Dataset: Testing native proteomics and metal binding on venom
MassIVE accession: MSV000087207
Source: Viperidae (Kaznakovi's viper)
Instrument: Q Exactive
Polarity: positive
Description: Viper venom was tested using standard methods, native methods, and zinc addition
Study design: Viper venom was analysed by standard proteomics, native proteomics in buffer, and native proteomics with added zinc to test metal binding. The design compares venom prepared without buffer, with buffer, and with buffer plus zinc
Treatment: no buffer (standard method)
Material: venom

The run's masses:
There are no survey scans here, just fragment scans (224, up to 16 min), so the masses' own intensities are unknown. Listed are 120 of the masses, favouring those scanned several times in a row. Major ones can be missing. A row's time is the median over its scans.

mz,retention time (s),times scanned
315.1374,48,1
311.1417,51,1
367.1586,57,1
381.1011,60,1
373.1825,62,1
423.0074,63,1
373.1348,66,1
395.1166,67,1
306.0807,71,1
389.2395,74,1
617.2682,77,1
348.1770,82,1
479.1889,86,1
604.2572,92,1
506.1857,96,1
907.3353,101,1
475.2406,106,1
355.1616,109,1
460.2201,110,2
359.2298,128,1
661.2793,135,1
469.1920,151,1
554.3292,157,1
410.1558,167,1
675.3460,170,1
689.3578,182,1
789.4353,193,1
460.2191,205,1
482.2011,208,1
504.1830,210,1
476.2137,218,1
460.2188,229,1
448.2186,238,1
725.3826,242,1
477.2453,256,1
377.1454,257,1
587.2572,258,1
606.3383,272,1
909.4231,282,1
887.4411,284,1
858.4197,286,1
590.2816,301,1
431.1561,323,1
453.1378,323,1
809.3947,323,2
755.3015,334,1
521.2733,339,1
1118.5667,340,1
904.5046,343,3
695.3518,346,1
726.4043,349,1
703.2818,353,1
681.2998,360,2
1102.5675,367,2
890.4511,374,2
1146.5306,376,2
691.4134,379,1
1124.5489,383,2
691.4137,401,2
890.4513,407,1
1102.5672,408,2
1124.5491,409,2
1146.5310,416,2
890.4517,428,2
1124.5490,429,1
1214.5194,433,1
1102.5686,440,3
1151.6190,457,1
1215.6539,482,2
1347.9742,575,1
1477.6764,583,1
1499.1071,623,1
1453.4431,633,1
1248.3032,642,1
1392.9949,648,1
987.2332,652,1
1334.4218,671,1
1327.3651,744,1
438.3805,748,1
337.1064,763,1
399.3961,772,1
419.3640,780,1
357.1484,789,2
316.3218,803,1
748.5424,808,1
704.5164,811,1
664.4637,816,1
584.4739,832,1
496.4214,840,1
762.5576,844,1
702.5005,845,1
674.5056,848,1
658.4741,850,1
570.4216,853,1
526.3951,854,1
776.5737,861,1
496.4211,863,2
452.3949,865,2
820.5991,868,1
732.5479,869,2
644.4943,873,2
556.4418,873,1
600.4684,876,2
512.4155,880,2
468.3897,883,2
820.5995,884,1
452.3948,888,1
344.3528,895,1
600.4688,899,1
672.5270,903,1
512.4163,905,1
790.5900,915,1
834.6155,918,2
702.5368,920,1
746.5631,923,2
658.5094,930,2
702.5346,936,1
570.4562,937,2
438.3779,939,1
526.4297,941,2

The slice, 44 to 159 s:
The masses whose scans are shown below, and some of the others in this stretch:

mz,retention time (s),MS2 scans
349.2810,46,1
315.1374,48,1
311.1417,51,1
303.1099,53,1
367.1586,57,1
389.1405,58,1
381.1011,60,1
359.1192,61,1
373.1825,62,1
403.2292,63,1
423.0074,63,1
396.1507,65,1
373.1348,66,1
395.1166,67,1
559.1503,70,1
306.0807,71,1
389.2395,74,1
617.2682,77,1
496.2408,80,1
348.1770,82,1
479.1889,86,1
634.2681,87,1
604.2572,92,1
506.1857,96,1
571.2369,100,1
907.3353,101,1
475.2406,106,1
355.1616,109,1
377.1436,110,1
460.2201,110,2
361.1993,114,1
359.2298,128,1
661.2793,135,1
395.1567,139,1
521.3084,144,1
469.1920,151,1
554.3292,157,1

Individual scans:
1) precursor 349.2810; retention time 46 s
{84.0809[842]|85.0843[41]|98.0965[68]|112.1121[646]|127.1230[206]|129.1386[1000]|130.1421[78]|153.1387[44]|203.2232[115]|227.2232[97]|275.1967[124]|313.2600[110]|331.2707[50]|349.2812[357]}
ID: C16H37N4O4+; most likely C16H36N4O4 as [M+H]+. No structure assigned. Estimated probability 0.76.
Ranked candidates for C16H36N4O4 [M+H]+:
  COCCOCCCNC(CO)C(=O)NCCCNCCCCN (in silico) 0.11
  other 0.89
Fragment ions:
  84.0809 C5H10N+
  98.0965 C6H12N+
  112.1121 C7H14N+
  127.1230 C7H15N2+
  129.1386 C7H17N2+
  153.1387 C9H17N2+
  203.2232 C10H27N4+
  227.2232 C12H27N4+
  275.1967 C13H27N2O4+ (C3H10N2 lost)
  313.2600 C16H33N4O2+ (2 H2O lost)
  331.2707 C16H35N4O3+ (H2O lost)
  349.2812 C16H37N4O4+ precursor

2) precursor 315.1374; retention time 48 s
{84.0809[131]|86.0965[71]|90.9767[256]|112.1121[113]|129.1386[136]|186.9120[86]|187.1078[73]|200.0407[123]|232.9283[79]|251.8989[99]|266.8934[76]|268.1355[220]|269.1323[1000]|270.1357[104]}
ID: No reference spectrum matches. Formula candidates: C14H23N2O4S+ 0.19. Precursor loses CH2O2 to 269.1323. By mass alone: 129.1386 C7H17N2+, 112.1121 C7H14N+, 86.0965 C5H12N+, 84.0809 C5H10N+.

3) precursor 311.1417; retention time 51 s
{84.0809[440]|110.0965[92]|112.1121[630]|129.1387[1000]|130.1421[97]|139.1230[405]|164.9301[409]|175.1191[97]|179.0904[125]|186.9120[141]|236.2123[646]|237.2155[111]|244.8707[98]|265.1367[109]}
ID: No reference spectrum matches. No formula scored well. Precursor loses CH2O2 to 265.1367. By mass alone: 129.1387 C7H17N2+, 112.1121 C7H14N+, 84.0809 C5H10N+. Possible markers: 84.0809 (lysine or pipecolate immonium).

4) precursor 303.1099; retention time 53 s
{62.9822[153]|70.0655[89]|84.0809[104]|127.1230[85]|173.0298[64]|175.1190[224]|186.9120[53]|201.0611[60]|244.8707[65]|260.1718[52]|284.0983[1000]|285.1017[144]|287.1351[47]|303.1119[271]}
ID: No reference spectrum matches. No formula scored well. By mass alone: 127.1230 C7H15N2+, 84.0809 C5H10N+, 70.0655 C4H8N+.

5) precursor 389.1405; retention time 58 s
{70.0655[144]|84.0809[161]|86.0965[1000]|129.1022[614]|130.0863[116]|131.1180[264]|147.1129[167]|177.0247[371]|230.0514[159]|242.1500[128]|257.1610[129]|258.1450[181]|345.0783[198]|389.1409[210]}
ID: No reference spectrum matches. No formula scored well. By mass alone: 86.0965 C5H12N+, 84.0809 C5H10N+, 70.0655 C4H8N+. Possible markers: 86.0965 (leucine or isoleucine immonium), 84.0809 (lysine or pipecolate immonium).

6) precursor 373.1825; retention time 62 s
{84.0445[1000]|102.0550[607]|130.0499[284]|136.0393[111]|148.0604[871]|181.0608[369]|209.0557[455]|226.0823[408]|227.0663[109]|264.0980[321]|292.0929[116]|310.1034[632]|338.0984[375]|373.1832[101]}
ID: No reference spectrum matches. No formula scored well. By mass alone: 102.0550 C4H8NO2+.

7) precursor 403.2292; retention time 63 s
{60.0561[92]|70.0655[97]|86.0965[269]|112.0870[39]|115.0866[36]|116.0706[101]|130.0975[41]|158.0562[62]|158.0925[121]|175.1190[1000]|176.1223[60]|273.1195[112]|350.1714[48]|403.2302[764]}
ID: Tentatively Asp-Ile-Arg, CCC(C)C(NC(=O)C(N)CC(=O)O)C(=O)NC(CCCN=C(N)N)C(=O)O or a related isomer (C16H30N6O6, [M+H]+). Estimated probability 0.51. Likely class: Polypeptides.
Fragment ions:
  70.0655 C4H8N+
  86.0965 C5H12N+
  116.0706 C5H10NO2+
  130.0975 C5H12N3O+
  158.0562 C5H8N3O3+
  158.0925 C6H12N3O2+
  175.1190 C6H15N4O2+
  273.1195 C10H17N4O5+
  403.2302 C16H31N6O6+ precursor

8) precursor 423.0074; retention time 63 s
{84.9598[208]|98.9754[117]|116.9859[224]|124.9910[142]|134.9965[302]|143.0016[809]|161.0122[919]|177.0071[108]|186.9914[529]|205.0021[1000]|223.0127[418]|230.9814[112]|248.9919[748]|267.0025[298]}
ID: Reads as metal adduct ion. Estimated probability 0.62.

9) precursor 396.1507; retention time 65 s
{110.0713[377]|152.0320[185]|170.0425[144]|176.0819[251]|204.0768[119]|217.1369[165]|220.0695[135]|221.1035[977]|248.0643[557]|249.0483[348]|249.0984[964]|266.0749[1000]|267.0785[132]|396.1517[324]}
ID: C16H22N5O7+; most likely C16H21N5O7 as [M+H]+. No structure assigned. Estimated probability 0.85. Likely class: Polypeptides.
Fragment ions:
  110.0713 C5H8N3+
  176.0819 C9H10N3O+
  204.0768 C10H10N3O2+
  396.1517 C16H22N5O7+ precursor

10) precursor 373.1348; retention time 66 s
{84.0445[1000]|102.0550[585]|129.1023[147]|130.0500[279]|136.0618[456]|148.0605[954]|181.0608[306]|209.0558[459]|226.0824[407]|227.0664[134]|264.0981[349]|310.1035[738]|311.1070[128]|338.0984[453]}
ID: C14H21N4O8+; most likely C14H20N4O8 as [M+H]+. No structure assigned. Estimated probability 0.85.
Ranked candidates for C14H20N4O8 [M+H]+:
  NC(=O)CC(NC(=O)C1CCC(=O)N1)C(=O)NC(CCC(=O)O)C(=O)O (in silico) 0.16
  other 0.84
Fragment ions:
  84.0445 C4H6NO+
  102.0550 C4H8NO2+
  129.1023 C6H13N2O+
  130.0500 C5H8NO3+
  136.0618 C4H10NO4+
  148.0605 C5H10NO4+
  181.0608 C8H9N2O3+
  209.0558 C9H9N2O4+
  226.0824 C9H12N3O4+
  227.0664 C9H11N2O5+
  264.0981 C12H14N3O4+
  310.1035 C13H16N3O6+ (CH5NO2 lost)
  338.0984 C14H16N3O7+ (H2O + NH3 lost)

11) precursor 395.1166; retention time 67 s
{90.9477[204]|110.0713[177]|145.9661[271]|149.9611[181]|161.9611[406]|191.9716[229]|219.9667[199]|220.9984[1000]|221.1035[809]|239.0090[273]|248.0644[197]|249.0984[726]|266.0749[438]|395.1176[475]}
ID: Appears at about the same time as scan 10, and together they fit one molecule, C14H20N4O8, as [M+H]+ there and [M+Na]+ here. The ion is then C14H20N4NaO8+.
Fragment ions:
  110.0713 C5H8N3+
  266.0749 C9H13N3NaO5+
  395.1176 C14H20N4NaO8+ precursor

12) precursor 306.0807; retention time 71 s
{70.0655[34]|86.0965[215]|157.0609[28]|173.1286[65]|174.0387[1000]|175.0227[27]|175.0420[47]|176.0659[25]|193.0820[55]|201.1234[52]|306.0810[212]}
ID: Tentatively Guanosine, Nc1nc2c(ncn2C2OC(CO)C(O)C2O)c(=O)[nH]1 or a related isomer (C10H13N5O5, [M+Na]+). Estimated probability 0.70.
Ranked candidates for C10H13N5O5 [M+Na]+:
  Guanosine, Nc1nc2c(ncn2C2OC(CO)C(O)C2O)c(=O)[nH]1 0.35
  other 0.65
Fragment ions:
  174.0387 C5H5N5NaO+
  306.0810 C10H13N5NaO5+ precursor

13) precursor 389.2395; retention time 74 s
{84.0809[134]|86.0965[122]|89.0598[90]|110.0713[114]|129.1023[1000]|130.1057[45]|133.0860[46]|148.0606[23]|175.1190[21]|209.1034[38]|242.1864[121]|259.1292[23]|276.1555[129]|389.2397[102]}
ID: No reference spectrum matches. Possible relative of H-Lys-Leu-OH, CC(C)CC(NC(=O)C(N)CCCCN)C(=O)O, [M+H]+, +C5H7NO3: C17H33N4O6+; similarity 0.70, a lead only. Formula candidates: C17H33N4O6+ 0.22. By mass alone: 89.0598 C4H9O2+, 86.0965 C5H12N+, 84.0809 C5H10N+.

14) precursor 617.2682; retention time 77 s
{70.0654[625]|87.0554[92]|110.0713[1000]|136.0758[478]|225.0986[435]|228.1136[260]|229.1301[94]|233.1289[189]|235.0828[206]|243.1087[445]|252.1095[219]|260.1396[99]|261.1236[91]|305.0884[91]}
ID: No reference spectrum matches. No formula scored well. By mass alone: 87.0554 C3H7N2O+, 70.0654 C4H8N+. Possible markers: 70.0654 (proline immonium).

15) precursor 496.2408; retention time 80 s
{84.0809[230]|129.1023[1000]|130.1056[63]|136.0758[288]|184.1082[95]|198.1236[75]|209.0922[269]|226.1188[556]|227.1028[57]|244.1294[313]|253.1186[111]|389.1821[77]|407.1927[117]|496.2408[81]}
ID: C22H34N5O8+; most likely C22H33N5O8 as [M+H]+. No structure assigned. Estimated probability 0.79. Likely class: Polypeptides.
Fragment ions:
  84.0809 C5H10N+
  129.1023 C6H13N2O+
  136.0758 C8H10NO+
  184.1082 C8H14N3O2+
  198.1236 C9H16N3O2+
  209.0922 C10H13N2O3+
  226.1188 C10H16N3O3+
  227.1028 C10H15N2O4+
  244.1294 C10H18N3O4+
  253.1186 C12H17N2O4+
  389.1821 C19H25N4O5+
  407.1927 C19H27N4O6+ (C3H7NO2 lost)
  496.2408 C22H34N5O8+ precursor

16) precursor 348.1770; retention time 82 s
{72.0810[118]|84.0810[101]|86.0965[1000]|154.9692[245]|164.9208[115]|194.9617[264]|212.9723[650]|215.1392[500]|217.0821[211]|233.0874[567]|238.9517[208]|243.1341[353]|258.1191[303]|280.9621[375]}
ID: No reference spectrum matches. No formula scored well. By mass alone: 86.0965 C5H12N+, 84.0810 C5H10N+, 72.0810 C4H10N+. Possible markers: 86.0965 (leucine or isoleucine immonium).

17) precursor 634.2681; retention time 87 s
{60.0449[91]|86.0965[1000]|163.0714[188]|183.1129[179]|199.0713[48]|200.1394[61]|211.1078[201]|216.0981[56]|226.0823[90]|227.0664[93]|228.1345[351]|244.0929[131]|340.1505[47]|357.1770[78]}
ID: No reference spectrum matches. No formula scored well. By mass alone: 86.0965 C5H12N+, 60.0449 C2H6NO+. Possible markers: 86.0965 (leucine or isoleucine immonium).

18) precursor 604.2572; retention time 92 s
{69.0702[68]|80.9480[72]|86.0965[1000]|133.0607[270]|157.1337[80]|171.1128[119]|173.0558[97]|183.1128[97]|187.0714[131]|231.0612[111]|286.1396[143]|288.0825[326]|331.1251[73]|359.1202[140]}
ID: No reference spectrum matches. No formula scored well. By mass alone: 86.0965 C5H12N+, 69.0702 C5H9+. Possible markers: 86.0965 (leucine or isoleucine immonium).

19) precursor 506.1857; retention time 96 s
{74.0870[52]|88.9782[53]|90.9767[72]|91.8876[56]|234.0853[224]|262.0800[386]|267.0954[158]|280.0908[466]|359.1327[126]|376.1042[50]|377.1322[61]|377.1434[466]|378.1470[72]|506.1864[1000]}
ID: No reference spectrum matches. No formula scored well. Precursor loses C5H7NO3 to 377.1434.

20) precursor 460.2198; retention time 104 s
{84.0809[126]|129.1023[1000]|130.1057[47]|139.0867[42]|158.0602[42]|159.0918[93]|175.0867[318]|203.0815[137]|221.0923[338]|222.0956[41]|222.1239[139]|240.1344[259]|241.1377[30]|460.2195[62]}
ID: Ion formula C22H30N5O6+; adduct and structure open. Estimated probability 0.92. Likely class: Carboxylic acids and derivatives.
Fragment ions:
  84.0809 C5H10N+
  129.1023 C6H13N2O+
  139.0867 C7H11N2O+
  158.0602 C10H8NO+
  159.0918 C10H11N2+
  175.0867 C10H11N2O+
  203.0815 C11H11N2O2+
  221.0923 C11H13N2O3+
  222.1239 C11H16N3O2+
  240.1344 C11H18N3O3+
  460.2195 C22H30N5O6+ precursor

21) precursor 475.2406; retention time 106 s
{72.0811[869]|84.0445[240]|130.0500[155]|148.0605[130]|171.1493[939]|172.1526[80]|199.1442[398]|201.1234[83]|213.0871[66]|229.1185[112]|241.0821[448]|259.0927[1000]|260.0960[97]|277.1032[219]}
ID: C20H35N4O9+; most likely C20H34N4O9 as [M+H]+. No structure assigned. Estimated probability 1.00. Likely class: Polypeptides.
Ranked candidates for C20H34N4O9 [M+H]+:
  CC(C)C(N)C(=O)NC(C(=O)NC(CCC(=O)O)C(=O)NC(CCC(=O)O)C(=O)O)C(C)C (in silico) 0.20
  other 0.80
Fragment ions:
  72.0811 C4H10N+
  84.0445 C4H6NO+
  130.0500 C5H8NO3+
  148.0605 C5H10NO4+
  171.1493 C9H19N2O+
  199.1442 C10H19N2O2+
  201.1234 C9H17N2O3+
  213.0871 C9H13N2O4+
  229.1185 C10H17N2O4+
  241.0821 C10H13N2O5+
  259.0927 C10H15N2O6+
  277.1032 C10H17N2O7+

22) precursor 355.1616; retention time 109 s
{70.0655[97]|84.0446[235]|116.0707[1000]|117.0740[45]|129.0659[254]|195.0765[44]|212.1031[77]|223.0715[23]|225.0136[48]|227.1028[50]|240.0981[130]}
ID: C15H23N4O6+; most likely C15H22N4O6 as [M+H]+. No structure assigned. Estimated probability 1.00. Likely class: Polypeptides.
Ranked candidates for C15H22N4O6 [M+H]+:
  NC(=O)CCC(NC(=O)C1CCC(=O)N1)C(=O)N1CCCC1C(=O)O (in silico) 0.22
  other 0.78
Fragment ions:
  70.0655 C4H8N+
  84.0446 C4H6NO+
  116.0707 C5H10NO2+
  129.0659 C5H9N2O2+
  195.0765 C9H11N2O3+
  212.1031 C9H14N3O3+
  225.0136 C8H5N2O6+
  227.1028 C10H15N2O4+
  240.0981 C10H14N3O4+

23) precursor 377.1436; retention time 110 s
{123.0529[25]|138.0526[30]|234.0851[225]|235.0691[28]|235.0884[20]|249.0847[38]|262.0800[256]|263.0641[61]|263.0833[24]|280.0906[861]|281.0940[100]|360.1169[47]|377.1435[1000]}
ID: Elutes with scan 22, and together they fit one molecule, C15H22N4O6, as [M+H]+ there and [M+Na]+ here. That would make the ion C15H22N4NaO6+.
Ranked candidates for C15H22N4O6 [M+Na]+:
  NC(=O)CCC(NC(=O)C1CCC(=O)N1)C(=O)N1CCCC1C(=O)O (in silico) 0.19
  other 0.81
Fragment ions:
  360.1169 C15H19N3NaO6+ (NH3 lost)
  377.1435 C15H22N4NaO6+ precursor

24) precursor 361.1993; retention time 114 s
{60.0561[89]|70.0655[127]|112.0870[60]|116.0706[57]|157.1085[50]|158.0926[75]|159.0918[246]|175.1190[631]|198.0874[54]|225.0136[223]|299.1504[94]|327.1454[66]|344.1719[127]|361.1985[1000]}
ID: C17H25N6O3+; most likely C17H24N6O3 as [M+H]+. No structure assigned. Estimated probability 0.96. Likely class: Carboxylic acids and derivatives.
Ranked candidates for C17H24N6O3 [M+H]+:
  N=C(N)NCCCC(N)C(=O)NC(Cc1c[nH]c2ccccc12)C(=O)O 0.23
  tryptophylarginine, NC(N)=NCCCC(NC(=O)C(N)Cc1c[nH]c2ccccc12)C(=O)O 0.16
  NC(N)=NCCCC(N)C(=O)OC(=O)C(N)Cc1c[nH]c2ccccc12 0.09
  other 0.52
Fragment ions:
  70.0655 C4H8N+
  112.0870 C5H10N3+
  116.0706 C5H10NO2+
  157.1085 C6H13N4O+
  158.0926 C6H12N3O2+
  159.0918 C10H11N2+
  175.1190 C6H15N4O2+
  198.0874 C8H12N3O3+
  299.1504 C16H19N4O2+ (CH6N2O lost)
  344.1719 C17H22N5O3+ (NH3 lost)
  361.1985 C17H25N6O3+ precursor

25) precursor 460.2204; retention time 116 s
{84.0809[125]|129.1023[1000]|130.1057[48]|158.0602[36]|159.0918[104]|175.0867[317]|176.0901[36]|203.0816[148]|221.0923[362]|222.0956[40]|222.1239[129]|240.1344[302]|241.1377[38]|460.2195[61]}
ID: C22H30N5O6+; most likely C22H29N5O6 as [M+H]+. No structure assigned. Estimated probability 0.92. Likely class: Carboxylic acids and derivatives.
Ranked candidates for C22H29N5O6 [M+H]+:
  NCCCCC(NC(=O)C1CCC(=O)N1)C(=O)NC(Cc1c[nH]c2ccc(O)cc12)C(=O)O (in silico) 0.17
  NCCCCC(NC(=O)C1CCC(=O)N1)C(=O)NC(CC1C(=O)Nc2ccccc21)C(=O)O (in silico) 0.03
  other 0.80
Fragment ions:
  84.0809 C5H10N+
  129.1023 C6H13N2O+
  159.0918 C10H11N2+
  175.0867 C10H11N2O+
  203.0816 C11H11N2O2+
  221.0923 C11H13N2O3+
  222.1239 C11H16N3O2+
  240.1344 C11H18N3O3+
  460.2195 C22H30N5O6+ precursor

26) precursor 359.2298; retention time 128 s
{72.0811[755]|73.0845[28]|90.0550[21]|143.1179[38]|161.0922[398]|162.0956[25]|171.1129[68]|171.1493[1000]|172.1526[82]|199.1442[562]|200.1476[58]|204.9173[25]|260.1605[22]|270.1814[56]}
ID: Tentatively CC(NC(=O)C(C)NC(=O)C(NC(=O)C(N)C(C)C)C(C)C)C(=O)O or a related isomer (C16H30N4O5, [M+H]+). Estimated probability 0.67. Likely class: Polypeptides.
Fragment ions:
  72.0811 C4H10N+
  161.0922 C6H13N2O3+
  171.1129 C8H15N2O2+
  171.1493 C9H19N2O+
  199.1442 C10H19N2O2+
  270.1814 C13H24N3O3+ (C3H7NO2 lost)

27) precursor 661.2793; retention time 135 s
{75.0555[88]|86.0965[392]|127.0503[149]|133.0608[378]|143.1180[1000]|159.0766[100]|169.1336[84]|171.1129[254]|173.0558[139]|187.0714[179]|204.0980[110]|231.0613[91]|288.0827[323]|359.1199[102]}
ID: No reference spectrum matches. Formula candidates: C37H37N6O6+ 0.14. By mass alone: 86.0965 C5H12N+, 75.0555 C2H7N2O+. Possible markers: 86.0965 (leucine or isoleucine immonium).

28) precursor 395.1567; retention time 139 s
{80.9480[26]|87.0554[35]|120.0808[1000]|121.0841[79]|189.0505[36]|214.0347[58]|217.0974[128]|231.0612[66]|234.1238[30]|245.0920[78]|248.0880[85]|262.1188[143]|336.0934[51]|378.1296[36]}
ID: Tentatively Phe-Asn-Asp, NC(=O)CC(NC(=O)C(N)Cc1ccccc1)C(=O)NC(CC(=O)O)C(=O)O or a related isomer (C17H22N4O7, [M+H]+). Estimated probability 0.52. Likely class: Polypeptides.
Fragment ions:
  120.0808 C8H10N+
  214.0347 C8H8NO6+
  217.0974 C12H13N2O2+
  231.0612 C8H11N2O6+
  245.0920 C13H13N2O3+
  248.0880 C8H14N3O6+
  262.1188 C13H16N3O3+

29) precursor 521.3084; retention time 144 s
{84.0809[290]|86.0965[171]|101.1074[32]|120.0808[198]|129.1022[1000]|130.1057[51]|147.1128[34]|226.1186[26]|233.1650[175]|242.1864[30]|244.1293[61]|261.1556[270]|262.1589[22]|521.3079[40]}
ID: Ion formula C25H41N6O6+; adduct and structure open. Estimated probability 0.99. Likely class: Polypeptides.
Fragment ions:
  84.0809 C5H10N+
  86.0965 C5H12N+
  120.0808 C8H10N+
  129.1022 C6H13N2O+
  233.1650 C14H21N2O+
  244.1293 C10H18N3O4+
  261.1556 C10H21N4O4+
  521.3079 C25H41N6O6+ precursor

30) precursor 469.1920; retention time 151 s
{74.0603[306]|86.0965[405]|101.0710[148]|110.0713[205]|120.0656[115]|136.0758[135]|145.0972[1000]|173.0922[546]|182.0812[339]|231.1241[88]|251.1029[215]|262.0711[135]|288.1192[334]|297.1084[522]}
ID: C20H29N4O9+; most likely C20H28N4O9 as [M+H]+. No structure assigned. Estimated probability 0.96. Likely class: Polypeptides.
Ranked candidates for C20H28N4O9 [M+H]+:
  CC(NC(=O)C(N)C(C)O)C(=O)NC(CC(=O)O)C(=O)NC(Cc1ccc(O)cc1)C(=O)O (in silico) 0.16
  other 0.84
Fragment ions:
  74.0603 C3H8NO+
  86.0965 C5H12N+
  101.0710 C4H9N2O+
  110.0713 C5H8N3+
  120.0656 C4H10NO3+
  136.0758 C8H10NO+
  145.0972 C6H13N2O2+
  173.0922 C7H13N2O3+
  182.0812 C9H12NO3+
  251.1029 C12H15N2O4+
  262.0711 C13H12NO5+
  288.1192 C11H18N3O6+
  297.1084 C13H17N2O6+

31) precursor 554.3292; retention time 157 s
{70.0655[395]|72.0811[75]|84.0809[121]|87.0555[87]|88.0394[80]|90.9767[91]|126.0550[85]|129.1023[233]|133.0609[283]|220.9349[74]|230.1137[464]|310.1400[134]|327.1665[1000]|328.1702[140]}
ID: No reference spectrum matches. No formula scored well. By mass alone: 88.0394 C3H6NO2+, 87.0555 C3H7N2O+, 84.0809 C5H10N+, 72.0811 C4H10N+, 70.0655 C4H8N+. Possible markers: 70.0655 (proline immonium).

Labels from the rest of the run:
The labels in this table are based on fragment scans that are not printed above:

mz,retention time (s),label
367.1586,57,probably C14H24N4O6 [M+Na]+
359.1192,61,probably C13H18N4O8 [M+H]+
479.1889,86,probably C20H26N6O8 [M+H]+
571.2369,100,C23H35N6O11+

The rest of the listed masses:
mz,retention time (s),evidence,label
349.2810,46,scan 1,probably C16H36N4O4 [M+H]+
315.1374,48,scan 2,not assigned
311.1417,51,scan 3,not assigned
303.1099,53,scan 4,not assigned
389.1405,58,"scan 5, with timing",probably [M+2Na-H]+ of the molecule that gives 367.1586 (C14H24N4O6)
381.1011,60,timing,probably [M+Na]+ of the molecule that gives 359.1192 (C13H18N4O8)
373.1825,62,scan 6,not assigned
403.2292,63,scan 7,"tentatively Asp-Ile-Arg or an isomer, C16H30N6O6 [M+H]+"
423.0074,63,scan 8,probably a metal adduct ion
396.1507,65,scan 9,probably C16H21N5O7 [M+H]+
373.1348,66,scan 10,probably C14H20N4O8 [M+H]+
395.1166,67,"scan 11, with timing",probably [M+Na]+ of the molecule that gives 373.1348 (C14H20N4O8)
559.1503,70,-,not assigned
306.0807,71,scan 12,"tentatively Guanosine or an isomer, C10H13N5O5 [M+Na]+"
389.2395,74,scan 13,not assigned
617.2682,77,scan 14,not assigned
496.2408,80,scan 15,probably C22H33N5O8 [M+H]+
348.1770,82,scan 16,not assigned
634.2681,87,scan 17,not assigned
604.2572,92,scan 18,not assigned
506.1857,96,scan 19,not assigned
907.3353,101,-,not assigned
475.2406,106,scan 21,probably C20H34N4O9 [M+H]+
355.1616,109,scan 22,probably C15H22N4O6 [M+H]+
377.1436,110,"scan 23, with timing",probably [M+Na]+ of the molecule that gives 355.1616 (C15H22N4O6)
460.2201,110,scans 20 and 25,probably C22H29N5O6 [M+H]+
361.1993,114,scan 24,probably C17H24N6O3 [M+H]+
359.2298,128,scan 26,"tentatively CC(NC(=O)C(C)NC(=O)C(NC(=O)C(N)C(C)C)C(C)C)C(=O)O or an isomer, C16H30N4O5 [M+H]+"
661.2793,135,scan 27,not assigned
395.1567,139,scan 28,"tentatively Phe-Asn-Asp or an isomer, C17H22N4O7 [M+H]+"
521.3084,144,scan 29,C25H41N6O6+
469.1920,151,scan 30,probably C20H28N4O9 [M+H]+
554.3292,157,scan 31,not assigned

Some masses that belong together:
- At 57 s, 2 masses probably come from one molecule, C14H24N4O6: 367.1586 [M+Na]+ and 389.1405 [M+2Na-H]+.
- At 61 s, 2 masses probably come from one molecule, C13H18N4O8: 359.1192 [M+H]+ and 381.1011 [M+Na]+.
- At 66 s, 2 masses probably come from one molecule, C14H20N4O8: 373.1348 [M+H]+ and 395.1166 [M+Na]+.
- At 109 s, 2 masses probably come from one molecule, C15H22N4O6: 355.1616 [M+H]+ and 377.1436 [M+Na]+.